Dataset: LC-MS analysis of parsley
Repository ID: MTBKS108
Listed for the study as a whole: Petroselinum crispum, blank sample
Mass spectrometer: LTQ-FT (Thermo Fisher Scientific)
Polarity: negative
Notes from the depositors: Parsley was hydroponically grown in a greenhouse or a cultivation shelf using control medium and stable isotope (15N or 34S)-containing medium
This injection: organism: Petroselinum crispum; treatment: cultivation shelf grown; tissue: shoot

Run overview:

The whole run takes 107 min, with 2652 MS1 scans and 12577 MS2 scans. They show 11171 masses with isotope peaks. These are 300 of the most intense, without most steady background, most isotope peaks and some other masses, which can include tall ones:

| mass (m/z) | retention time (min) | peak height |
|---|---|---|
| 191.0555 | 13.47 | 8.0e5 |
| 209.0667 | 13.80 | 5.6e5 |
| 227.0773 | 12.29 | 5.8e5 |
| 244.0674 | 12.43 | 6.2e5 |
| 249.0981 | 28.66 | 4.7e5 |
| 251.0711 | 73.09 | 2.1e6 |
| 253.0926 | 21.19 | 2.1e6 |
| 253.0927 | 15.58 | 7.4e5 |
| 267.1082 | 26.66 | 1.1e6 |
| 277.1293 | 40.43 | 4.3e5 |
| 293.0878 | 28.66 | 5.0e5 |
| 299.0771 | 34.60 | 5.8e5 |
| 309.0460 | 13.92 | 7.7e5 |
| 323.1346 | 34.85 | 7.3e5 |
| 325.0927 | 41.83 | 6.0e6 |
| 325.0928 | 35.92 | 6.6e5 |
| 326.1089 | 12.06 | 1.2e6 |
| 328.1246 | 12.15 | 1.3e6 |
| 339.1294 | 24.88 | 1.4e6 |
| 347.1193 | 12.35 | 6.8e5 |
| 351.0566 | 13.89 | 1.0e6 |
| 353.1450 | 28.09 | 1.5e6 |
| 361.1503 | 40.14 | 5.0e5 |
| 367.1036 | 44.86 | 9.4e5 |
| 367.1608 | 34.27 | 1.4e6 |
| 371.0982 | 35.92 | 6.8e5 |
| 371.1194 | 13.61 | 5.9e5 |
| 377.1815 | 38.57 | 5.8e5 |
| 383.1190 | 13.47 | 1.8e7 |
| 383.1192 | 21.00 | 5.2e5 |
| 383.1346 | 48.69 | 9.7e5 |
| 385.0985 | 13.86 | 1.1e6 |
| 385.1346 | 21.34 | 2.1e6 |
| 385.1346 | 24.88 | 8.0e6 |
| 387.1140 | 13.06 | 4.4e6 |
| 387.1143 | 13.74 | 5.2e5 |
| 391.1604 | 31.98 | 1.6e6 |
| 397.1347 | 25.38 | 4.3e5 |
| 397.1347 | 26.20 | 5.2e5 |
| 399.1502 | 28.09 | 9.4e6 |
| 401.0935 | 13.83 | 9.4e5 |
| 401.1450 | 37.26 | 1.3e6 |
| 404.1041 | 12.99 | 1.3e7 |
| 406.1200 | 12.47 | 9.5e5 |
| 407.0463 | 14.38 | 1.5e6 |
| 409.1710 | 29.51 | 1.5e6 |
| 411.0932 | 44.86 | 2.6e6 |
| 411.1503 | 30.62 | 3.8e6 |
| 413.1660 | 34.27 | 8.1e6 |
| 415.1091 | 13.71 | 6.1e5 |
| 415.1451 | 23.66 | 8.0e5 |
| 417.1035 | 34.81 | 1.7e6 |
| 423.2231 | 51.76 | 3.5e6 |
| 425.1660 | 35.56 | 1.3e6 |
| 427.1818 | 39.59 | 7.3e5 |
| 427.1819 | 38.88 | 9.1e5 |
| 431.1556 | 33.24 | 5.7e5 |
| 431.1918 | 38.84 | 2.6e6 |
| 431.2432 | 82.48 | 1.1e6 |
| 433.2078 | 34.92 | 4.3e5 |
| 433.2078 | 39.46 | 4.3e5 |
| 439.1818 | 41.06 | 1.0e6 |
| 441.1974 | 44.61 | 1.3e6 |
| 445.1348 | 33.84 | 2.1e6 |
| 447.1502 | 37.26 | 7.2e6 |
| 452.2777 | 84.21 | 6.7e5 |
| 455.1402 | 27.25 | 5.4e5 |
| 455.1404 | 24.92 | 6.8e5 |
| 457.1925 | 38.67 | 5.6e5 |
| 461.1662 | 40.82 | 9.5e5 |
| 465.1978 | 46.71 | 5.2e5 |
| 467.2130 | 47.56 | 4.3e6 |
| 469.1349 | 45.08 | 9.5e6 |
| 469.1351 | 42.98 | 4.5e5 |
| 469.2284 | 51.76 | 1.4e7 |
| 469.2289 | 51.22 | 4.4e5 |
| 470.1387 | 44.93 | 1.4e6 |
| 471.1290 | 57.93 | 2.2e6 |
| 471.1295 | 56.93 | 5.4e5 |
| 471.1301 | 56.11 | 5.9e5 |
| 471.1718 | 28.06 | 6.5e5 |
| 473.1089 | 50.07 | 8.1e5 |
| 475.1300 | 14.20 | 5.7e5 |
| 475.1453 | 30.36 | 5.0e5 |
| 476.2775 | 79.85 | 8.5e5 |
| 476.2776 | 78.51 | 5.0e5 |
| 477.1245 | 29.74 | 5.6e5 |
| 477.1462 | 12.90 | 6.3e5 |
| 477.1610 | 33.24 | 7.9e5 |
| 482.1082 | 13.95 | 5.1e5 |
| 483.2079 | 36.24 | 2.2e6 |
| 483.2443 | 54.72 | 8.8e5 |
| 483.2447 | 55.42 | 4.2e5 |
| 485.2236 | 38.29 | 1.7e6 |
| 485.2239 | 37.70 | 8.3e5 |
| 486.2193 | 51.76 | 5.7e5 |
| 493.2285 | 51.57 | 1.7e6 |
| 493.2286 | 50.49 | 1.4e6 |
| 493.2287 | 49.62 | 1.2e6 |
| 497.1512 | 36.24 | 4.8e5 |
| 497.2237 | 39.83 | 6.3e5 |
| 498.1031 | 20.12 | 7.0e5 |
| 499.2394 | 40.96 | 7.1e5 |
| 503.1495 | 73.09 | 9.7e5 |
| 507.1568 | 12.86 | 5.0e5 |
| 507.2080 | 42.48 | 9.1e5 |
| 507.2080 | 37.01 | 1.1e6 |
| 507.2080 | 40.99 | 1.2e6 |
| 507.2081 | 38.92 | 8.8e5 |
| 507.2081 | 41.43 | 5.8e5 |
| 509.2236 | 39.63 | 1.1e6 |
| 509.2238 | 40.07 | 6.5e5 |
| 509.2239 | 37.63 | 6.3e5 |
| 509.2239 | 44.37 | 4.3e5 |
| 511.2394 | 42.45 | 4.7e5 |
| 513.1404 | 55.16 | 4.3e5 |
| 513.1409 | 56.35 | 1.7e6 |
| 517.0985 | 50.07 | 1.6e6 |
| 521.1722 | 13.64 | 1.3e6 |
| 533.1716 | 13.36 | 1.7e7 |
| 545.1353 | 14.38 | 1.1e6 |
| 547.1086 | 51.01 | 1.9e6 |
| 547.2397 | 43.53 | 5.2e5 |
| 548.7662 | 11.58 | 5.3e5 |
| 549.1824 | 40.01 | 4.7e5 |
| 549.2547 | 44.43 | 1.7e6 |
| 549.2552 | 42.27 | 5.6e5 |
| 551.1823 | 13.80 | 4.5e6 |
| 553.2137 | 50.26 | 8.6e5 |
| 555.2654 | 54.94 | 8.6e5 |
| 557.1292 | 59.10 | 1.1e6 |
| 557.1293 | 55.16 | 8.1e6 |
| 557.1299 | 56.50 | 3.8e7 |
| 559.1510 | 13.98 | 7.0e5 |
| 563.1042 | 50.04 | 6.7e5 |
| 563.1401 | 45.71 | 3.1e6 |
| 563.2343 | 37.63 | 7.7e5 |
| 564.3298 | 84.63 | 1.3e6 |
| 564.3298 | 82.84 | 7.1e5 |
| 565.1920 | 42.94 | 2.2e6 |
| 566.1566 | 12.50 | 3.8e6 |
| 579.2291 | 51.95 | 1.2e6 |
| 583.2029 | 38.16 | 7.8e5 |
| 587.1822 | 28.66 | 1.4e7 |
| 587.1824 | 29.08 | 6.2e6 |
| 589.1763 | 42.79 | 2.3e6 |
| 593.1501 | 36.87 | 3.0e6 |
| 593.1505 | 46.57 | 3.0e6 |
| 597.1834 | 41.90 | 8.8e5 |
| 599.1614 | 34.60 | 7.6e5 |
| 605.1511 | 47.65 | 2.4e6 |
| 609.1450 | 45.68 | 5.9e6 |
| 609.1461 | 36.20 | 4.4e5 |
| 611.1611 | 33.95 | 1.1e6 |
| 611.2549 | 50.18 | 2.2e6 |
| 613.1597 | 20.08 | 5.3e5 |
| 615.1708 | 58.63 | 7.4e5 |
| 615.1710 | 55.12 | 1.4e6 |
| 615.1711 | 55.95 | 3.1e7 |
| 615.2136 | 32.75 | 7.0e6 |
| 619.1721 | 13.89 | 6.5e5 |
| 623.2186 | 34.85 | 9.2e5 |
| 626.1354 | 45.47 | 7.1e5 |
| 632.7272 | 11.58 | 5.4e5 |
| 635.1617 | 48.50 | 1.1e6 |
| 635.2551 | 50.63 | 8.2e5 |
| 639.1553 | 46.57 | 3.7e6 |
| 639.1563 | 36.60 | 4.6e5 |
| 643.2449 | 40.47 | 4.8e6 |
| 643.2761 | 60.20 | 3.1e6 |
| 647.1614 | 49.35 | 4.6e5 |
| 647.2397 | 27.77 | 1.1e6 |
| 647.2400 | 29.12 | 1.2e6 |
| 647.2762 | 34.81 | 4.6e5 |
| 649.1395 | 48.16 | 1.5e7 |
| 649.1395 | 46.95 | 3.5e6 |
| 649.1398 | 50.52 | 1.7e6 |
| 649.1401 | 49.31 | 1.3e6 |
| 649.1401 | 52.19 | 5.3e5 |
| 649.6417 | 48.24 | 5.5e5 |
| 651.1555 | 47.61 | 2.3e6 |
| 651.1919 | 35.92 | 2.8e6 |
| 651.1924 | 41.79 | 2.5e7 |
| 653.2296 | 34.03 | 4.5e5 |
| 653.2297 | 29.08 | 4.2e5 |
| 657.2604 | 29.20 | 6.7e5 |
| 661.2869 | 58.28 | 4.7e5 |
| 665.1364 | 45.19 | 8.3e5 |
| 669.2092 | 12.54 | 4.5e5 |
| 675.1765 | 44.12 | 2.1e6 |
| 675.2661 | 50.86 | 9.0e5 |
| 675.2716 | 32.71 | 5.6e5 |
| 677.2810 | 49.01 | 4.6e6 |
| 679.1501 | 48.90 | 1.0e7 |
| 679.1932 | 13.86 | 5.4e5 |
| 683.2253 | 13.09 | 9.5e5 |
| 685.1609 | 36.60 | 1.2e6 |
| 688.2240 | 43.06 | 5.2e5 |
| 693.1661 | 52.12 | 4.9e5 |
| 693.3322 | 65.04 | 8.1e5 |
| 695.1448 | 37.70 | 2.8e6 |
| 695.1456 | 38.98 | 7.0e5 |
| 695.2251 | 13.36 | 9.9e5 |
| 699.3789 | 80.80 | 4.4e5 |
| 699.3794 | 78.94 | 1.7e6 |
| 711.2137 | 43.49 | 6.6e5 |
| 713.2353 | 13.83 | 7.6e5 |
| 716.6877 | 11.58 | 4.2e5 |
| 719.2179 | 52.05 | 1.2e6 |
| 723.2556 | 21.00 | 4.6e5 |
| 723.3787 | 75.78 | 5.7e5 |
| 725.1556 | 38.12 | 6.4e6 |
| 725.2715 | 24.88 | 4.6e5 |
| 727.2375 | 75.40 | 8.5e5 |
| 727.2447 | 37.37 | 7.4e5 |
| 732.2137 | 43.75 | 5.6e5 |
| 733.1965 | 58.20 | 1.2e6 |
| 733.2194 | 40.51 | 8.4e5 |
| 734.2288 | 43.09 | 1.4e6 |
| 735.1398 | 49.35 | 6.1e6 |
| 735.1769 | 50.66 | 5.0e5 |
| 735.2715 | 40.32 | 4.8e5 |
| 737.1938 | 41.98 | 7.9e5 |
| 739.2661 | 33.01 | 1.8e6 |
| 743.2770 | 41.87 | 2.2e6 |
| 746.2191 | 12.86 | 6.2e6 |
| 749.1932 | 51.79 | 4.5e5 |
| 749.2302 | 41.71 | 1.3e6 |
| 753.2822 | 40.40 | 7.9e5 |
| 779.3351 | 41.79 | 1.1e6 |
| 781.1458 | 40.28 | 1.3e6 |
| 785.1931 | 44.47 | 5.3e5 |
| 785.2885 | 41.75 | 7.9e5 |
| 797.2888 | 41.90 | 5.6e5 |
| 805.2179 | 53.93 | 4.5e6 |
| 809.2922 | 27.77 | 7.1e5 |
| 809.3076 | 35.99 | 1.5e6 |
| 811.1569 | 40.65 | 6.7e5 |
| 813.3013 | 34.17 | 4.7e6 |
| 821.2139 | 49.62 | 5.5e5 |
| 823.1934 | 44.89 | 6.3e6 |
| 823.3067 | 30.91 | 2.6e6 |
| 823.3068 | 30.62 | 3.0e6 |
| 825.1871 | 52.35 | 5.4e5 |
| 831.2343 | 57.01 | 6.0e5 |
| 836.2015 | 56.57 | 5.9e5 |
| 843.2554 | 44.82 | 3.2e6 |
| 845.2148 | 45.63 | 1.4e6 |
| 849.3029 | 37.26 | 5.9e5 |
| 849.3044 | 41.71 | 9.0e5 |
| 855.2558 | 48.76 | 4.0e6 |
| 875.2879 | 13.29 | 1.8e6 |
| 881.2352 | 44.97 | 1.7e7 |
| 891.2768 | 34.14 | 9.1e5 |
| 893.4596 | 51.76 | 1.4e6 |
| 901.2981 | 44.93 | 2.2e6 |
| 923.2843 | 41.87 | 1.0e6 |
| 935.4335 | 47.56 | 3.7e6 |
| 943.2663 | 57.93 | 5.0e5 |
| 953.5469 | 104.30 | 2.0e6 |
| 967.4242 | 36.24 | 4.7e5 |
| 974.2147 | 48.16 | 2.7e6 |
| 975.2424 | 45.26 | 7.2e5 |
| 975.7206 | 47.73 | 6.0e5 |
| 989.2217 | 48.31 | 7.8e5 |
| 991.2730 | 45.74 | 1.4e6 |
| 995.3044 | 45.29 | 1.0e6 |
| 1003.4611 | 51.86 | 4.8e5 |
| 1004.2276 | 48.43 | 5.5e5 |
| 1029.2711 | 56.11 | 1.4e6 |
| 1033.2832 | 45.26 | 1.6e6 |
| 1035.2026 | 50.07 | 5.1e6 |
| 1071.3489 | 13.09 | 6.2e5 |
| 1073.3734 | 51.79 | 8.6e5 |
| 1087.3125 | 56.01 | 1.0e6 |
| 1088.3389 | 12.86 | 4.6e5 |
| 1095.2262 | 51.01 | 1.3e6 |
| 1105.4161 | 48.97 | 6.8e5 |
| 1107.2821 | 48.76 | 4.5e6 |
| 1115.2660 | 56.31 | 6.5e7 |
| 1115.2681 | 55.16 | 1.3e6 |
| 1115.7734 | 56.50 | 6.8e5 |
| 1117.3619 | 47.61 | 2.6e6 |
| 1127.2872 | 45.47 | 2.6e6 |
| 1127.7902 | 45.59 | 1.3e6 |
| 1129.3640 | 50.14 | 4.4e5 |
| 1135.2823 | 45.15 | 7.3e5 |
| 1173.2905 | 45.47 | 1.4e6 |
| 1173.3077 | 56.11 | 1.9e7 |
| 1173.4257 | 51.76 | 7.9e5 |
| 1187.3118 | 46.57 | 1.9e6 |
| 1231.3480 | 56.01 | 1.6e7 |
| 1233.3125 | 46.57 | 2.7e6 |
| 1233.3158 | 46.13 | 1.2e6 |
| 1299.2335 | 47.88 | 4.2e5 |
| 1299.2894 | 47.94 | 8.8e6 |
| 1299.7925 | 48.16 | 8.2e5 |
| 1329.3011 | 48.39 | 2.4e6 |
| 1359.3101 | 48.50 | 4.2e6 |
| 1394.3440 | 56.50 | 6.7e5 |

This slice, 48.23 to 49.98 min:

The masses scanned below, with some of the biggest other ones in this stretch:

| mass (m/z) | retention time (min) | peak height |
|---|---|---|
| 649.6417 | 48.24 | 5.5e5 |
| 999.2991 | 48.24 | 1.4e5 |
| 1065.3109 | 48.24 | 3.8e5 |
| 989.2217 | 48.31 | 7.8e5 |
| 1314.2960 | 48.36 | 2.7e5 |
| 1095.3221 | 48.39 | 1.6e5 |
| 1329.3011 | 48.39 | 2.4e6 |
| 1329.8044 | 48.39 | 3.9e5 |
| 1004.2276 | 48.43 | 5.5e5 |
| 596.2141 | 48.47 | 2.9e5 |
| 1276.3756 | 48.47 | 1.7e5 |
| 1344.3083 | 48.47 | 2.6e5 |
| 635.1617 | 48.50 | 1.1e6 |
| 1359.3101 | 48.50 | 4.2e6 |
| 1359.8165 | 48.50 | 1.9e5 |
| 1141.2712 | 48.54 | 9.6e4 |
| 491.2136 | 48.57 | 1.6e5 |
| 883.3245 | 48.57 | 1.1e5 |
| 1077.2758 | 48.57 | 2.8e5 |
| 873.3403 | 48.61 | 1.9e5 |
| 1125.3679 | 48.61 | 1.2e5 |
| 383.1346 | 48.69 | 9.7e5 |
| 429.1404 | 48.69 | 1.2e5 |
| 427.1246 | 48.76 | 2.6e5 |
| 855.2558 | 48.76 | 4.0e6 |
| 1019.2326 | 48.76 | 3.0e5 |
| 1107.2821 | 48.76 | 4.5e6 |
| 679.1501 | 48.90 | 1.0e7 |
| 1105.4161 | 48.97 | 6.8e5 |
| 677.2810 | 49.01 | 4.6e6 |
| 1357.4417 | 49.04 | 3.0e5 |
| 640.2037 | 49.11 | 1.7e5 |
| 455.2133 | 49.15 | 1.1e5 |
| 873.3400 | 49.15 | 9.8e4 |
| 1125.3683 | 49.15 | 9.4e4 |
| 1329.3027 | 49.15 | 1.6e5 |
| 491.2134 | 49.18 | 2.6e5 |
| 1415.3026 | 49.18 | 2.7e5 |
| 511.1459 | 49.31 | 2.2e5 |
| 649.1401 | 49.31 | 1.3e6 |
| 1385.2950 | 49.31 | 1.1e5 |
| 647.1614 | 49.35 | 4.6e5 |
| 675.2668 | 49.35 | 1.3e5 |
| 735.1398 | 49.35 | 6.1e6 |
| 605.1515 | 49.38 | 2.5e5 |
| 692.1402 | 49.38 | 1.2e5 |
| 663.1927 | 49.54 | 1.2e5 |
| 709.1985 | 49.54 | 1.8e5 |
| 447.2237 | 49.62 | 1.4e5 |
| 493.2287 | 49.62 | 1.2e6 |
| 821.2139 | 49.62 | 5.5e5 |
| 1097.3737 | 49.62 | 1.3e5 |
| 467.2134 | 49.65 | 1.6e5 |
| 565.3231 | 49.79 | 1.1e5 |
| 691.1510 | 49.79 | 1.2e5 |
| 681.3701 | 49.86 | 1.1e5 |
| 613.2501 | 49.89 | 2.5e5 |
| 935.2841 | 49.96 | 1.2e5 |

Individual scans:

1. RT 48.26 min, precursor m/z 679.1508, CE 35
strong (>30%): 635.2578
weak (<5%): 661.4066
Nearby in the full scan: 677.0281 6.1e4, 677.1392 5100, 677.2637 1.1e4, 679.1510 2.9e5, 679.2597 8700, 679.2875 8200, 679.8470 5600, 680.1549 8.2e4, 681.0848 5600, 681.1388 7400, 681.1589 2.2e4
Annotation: Best ion formula, uncertain: C30H31O18-. A better scan would help confirm this. Much of the strong signal is not assigned to this ion.

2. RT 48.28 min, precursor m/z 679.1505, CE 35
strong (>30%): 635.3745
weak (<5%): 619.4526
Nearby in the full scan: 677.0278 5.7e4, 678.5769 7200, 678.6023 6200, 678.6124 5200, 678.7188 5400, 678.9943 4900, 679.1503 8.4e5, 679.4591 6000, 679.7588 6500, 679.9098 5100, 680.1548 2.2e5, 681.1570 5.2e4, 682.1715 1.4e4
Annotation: Best ion formula, uncertain: C30H31O18-. A better scan would help confirm this. Much of the strong signal is not assigned to this ion.

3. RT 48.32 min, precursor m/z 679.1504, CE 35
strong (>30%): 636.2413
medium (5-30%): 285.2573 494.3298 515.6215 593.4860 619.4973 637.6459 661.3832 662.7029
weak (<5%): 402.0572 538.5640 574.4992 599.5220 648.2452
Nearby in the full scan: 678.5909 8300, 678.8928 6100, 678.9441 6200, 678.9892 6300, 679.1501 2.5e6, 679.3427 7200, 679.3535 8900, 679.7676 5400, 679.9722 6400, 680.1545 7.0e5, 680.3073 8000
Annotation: Best ion formula, uncertain: C30H31O18-. A better scan would help confirm this. Much of the strong signal is not assigned to this ion.

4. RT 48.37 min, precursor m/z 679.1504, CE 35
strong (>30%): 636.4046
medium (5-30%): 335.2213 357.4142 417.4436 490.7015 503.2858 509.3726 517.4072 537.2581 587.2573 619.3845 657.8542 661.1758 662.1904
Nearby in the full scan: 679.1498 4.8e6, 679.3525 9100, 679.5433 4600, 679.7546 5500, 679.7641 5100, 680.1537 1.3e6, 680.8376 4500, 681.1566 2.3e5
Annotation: Best ion formula, uncertain: C30H31O18-. A better scan would help confirm this. Much of the strong signal is not assigned to this ion.

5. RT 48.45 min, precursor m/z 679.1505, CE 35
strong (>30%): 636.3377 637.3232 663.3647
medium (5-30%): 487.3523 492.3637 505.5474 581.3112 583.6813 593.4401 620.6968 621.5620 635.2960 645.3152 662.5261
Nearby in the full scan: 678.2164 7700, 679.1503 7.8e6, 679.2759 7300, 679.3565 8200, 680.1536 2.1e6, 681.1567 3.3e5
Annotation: Best ion formula, uncertain: C30H31O18-. A better scan would help confirm this. Much of the strong signal is not assigned to this ion.

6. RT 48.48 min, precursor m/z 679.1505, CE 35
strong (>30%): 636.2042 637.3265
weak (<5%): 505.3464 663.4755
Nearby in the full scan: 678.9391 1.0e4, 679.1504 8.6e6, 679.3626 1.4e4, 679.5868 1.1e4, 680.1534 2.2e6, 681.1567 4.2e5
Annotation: Best ion formula, uncertain: C30H31O18-. A better scan would help confirm this. Much of the strong signal is not assigned to this ion.

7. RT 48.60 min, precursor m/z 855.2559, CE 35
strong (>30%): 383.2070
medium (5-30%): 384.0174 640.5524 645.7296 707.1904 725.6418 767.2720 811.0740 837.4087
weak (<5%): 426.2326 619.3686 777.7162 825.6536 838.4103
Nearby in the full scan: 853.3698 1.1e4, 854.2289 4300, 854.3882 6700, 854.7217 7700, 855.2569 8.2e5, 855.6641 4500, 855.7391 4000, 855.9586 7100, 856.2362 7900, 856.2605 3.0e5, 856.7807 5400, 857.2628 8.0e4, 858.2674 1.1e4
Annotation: Best ion formula, uncertain: C38H47O22-.
Peak formulas, by exact mass:
- 383.2070 C20H31O7-

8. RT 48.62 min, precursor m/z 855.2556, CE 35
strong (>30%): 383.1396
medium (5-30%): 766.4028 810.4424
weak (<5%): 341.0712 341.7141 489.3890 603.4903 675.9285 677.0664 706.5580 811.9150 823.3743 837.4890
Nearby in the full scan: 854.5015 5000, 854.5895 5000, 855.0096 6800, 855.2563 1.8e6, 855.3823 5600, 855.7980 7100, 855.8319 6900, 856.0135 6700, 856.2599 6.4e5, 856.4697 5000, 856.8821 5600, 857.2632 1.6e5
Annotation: Best ion formula, uncertain: C38H47O22-. Much of the strong signal is not assigned to this ion.

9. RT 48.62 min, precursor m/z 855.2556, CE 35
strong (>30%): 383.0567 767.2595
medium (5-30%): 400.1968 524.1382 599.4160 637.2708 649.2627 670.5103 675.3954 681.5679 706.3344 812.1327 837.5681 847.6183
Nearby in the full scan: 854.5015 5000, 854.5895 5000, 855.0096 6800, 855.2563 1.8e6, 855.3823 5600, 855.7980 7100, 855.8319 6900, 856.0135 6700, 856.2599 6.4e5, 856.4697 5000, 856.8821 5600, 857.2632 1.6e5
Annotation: Best ion formula, uncertain: C38H47O22-.

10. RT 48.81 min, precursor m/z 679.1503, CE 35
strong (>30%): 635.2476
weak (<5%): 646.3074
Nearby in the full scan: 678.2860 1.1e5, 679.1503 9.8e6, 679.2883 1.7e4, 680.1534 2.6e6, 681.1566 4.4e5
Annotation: Best ion formula, uncertain: C30H31O18-. A better scan would help confirm this. Much of the strong signal is not assigned to this ion.

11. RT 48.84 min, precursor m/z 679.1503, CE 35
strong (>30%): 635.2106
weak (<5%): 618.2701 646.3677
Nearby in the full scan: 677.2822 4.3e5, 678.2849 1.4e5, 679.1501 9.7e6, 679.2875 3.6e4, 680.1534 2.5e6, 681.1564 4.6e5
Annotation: Ion formula C30H31O18-; adduct and structure open. A better scan would help confirm this. Much of the strong signal is not assigned to this ion.

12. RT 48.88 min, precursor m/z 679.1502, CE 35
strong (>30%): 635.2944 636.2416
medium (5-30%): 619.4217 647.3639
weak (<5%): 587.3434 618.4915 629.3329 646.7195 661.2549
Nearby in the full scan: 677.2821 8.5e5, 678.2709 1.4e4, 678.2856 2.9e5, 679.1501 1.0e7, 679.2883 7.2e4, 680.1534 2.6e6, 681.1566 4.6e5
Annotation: Best ion formula, uncertain: C30H31O18-. A better scan would help confirm this. Much of the strong signal is not assigned to this ion.

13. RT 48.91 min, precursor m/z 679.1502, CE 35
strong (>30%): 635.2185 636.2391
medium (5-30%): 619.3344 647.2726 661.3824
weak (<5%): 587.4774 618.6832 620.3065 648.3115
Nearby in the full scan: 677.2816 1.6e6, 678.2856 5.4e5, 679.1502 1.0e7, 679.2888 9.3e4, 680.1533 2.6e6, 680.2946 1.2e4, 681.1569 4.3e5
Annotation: Best ion formula, uncertain: C30H31O18-. A better scan would help confirm this. Much of the strong signal is not assigned to this ion.

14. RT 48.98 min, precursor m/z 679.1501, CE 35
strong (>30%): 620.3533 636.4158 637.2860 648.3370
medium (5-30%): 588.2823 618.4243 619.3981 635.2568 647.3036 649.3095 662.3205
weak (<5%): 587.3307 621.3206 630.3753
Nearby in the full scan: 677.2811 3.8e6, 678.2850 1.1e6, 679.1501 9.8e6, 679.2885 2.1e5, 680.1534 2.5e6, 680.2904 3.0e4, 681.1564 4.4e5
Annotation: Ion formula C30H31O18-; adduct and structure open. A better scan would help confirm this. Much of the strong signal is not assigned to this ion.

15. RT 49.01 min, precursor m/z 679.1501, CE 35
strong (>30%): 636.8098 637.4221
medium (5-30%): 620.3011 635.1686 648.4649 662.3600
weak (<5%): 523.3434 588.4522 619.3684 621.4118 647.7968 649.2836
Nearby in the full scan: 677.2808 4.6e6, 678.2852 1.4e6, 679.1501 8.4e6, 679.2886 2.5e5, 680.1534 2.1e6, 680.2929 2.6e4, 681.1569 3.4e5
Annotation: Ion formula C30H31O18-; adduct and structure open. A better scan would help confirm this. Much of the strong signal is not assigned to this ion.

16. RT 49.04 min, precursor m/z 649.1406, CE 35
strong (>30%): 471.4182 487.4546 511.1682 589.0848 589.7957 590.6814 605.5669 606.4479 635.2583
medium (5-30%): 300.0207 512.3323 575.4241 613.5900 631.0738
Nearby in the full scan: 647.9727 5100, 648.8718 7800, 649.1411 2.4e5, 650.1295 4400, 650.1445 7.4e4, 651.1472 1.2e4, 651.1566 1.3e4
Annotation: Best ion formula, uncertain: C29H29O17-. Much of the strong signal is not assigned to this ion.

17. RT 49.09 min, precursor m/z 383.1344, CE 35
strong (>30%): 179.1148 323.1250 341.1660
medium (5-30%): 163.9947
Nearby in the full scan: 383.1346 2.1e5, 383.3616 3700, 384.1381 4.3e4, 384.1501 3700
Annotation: Best ion formula, uncertain: C18H23O9-. A better scan would help confirm this. Much of the strong signal is not assigned to this ion.

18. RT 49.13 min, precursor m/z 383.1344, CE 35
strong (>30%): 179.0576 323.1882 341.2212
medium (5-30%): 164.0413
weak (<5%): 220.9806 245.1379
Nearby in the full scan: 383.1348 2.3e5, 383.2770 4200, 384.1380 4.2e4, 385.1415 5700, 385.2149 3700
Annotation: Best ion formula, uncertain: C18H23O9-. A better scan would help confirm this. Much of the strong signal is not assigned to this ion.

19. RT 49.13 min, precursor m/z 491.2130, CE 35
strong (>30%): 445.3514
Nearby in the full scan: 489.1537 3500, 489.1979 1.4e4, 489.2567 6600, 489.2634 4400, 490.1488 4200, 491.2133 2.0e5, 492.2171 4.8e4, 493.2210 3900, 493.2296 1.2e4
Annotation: Best ion formula, uncertain: C22H35O12-. Much of the strong signal is not assigned to this ion.

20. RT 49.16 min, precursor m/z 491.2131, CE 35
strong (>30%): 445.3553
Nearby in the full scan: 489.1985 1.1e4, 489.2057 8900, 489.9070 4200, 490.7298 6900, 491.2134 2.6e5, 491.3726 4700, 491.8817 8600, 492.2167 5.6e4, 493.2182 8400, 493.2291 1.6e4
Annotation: Best ion formula, uncertain: C22H35O12-. Much of the strong signal is not assigned to this ion.

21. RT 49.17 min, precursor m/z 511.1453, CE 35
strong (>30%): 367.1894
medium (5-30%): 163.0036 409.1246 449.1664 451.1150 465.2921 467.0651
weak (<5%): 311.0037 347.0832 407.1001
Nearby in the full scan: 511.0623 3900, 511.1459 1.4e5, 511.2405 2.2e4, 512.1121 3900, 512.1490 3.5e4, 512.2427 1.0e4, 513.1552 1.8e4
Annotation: Best ion formula, uncertain: C23H27O13-. A better scan would help confirm this. Much of the strong signal is not assigned to this ion.

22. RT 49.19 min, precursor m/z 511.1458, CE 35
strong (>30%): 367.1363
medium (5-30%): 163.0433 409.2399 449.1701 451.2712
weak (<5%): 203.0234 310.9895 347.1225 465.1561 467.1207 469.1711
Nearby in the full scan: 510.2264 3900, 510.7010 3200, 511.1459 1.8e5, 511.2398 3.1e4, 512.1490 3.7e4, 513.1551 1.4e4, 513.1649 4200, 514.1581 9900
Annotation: Best ion formula, uncertain: C23H27O13-. A better scan would help confirm this.

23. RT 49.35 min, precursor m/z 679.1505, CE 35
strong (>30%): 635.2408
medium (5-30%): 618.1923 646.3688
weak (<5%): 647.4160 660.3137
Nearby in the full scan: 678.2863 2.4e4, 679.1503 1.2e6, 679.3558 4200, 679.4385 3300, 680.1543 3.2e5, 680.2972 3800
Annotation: Best ion formula, uncertain: C30H31O18-. A better scan would help confirm this. Much of the strong signal is not assigned to this ion.

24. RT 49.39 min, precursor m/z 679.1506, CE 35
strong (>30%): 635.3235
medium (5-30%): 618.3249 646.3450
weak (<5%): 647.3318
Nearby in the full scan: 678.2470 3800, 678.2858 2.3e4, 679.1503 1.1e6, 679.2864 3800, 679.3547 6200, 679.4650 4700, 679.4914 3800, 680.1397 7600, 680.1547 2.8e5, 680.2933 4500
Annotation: Best ion formula, uncertain: C30H31O18-. A better scan would help confirm this. Much of the strong signal is not assigned to this ion.

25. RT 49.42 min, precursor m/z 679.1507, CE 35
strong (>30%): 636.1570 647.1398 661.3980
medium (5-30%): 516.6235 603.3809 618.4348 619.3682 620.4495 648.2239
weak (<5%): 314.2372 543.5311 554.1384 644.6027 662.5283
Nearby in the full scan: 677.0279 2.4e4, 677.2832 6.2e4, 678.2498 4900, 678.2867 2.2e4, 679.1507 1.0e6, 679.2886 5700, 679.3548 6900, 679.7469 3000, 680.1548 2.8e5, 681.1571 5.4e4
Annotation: Best ion formula, uncertain: C30H31O18-. A better scan would help confirm this. Much of the strong signal is not assigned to this ion.

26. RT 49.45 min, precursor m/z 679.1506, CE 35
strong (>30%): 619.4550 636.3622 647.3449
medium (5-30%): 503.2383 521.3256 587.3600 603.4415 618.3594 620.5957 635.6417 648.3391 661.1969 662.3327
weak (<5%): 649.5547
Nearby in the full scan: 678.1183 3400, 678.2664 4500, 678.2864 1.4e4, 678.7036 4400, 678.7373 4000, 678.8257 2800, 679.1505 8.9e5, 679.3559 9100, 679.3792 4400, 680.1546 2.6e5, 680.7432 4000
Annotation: Best ion formula, uncertain: C30H31O18-. A better scan would help confirm this. Much of the strong signal is not assigned to this ion.

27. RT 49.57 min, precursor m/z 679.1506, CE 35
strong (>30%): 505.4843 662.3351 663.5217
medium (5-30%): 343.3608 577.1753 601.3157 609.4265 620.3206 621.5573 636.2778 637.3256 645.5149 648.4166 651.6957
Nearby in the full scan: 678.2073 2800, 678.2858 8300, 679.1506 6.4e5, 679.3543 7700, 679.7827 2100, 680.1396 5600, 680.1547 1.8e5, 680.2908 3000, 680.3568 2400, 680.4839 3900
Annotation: Best ion formula, uncertain: C30H31O18-. Much of the strong signal is not assigned to this ion.

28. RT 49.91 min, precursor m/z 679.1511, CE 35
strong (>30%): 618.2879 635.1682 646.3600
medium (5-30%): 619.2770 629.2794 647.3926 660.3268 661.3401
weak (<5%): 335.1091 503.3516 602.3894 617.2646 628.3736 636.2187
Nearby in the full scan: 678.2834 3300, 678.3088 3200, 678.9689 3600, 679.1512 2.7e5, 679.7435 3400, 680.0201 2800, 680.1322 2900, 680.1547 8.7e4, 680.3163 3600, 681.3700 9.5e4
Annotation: Best ion formula, uncertain: C30H31O18-. Much of the strong signal is not assigned to this ion.

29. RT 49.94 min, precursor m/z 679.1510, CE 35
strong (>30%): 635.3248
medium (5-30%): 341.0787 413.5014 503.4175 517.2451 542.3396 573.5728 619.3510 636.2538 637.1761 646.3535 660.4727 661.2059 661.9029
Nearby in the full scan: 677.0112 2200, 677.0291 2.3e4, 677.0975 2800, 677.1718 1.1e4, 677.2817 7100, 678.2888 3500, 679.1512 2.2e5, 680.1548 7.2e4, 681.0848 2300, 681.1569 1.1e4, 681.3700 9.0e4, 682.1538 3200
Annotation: Best ion formula, uncertain: C30H31O18-. A better scan would help confirm this. Much of the strong signal is not assigned to this ion.

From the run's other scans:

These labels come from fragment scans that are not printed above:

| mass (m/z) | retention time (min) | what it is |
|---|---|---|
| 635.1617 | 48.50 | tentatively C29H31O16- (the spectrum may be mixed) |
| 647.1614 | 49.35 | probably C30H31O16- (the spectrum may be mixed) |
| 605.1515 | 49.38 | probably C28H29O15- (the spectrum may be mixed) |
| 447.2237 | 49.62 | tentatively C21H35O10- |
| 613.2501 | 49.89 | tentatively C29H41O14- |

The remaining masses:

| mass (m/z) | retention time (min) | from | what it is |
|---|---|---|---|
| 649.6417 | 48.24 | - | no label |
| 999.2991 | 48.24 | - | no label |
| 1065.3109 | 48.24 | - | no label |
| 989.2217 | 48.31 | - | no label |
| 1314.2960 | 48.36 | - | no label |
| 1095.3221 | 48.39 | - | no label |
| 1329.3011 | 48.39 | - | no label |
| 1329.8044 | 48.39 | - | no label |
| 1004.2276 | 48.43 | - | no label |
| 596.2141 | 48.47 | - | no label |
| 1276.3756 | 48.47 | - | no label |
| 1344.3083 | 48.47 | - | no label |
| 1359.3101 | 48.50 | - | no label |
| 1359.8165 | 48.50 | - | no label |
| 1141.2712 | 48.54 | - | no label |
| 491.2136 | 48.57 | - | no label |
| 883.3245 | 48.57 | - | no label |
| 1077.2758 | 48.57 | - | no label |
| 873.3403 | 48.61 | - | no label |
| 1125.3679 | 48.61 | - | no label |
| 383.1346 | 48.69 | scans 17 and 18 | tentatively C18H23O9- (the spectrum may be mixed) |
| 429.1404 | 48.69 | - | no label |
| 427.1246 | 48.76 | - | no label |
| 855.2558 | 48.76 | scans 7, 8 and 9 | tentatively C38H47O22- |
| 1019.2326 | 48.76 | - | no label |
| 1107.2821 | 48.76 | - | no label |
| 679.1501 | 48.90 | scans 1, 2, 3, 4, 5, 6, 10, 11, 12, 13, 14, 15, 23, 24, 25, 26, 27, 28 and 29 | tentatively C30H31O18- (the spectrum may be mixed) |
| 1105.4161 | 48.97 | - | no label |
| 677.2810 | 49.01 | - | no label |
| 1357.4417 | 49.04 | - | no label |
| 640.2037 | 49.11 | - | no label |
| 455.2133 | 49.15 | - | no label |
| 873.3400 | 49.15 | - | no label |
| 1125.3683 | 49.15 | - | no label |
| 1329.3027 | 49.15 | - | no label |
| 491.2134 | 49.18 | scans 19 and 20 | tentatively C22H35O12- (the spectrum may be mixed) |
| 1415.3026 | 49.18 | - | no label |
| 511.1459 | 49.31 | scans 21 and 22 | tentatively C23H27O13- (the spectrum may be mixed) |
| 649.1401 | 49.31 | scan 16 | tentatively C29H29O17- (the spectrum may be mixed) |
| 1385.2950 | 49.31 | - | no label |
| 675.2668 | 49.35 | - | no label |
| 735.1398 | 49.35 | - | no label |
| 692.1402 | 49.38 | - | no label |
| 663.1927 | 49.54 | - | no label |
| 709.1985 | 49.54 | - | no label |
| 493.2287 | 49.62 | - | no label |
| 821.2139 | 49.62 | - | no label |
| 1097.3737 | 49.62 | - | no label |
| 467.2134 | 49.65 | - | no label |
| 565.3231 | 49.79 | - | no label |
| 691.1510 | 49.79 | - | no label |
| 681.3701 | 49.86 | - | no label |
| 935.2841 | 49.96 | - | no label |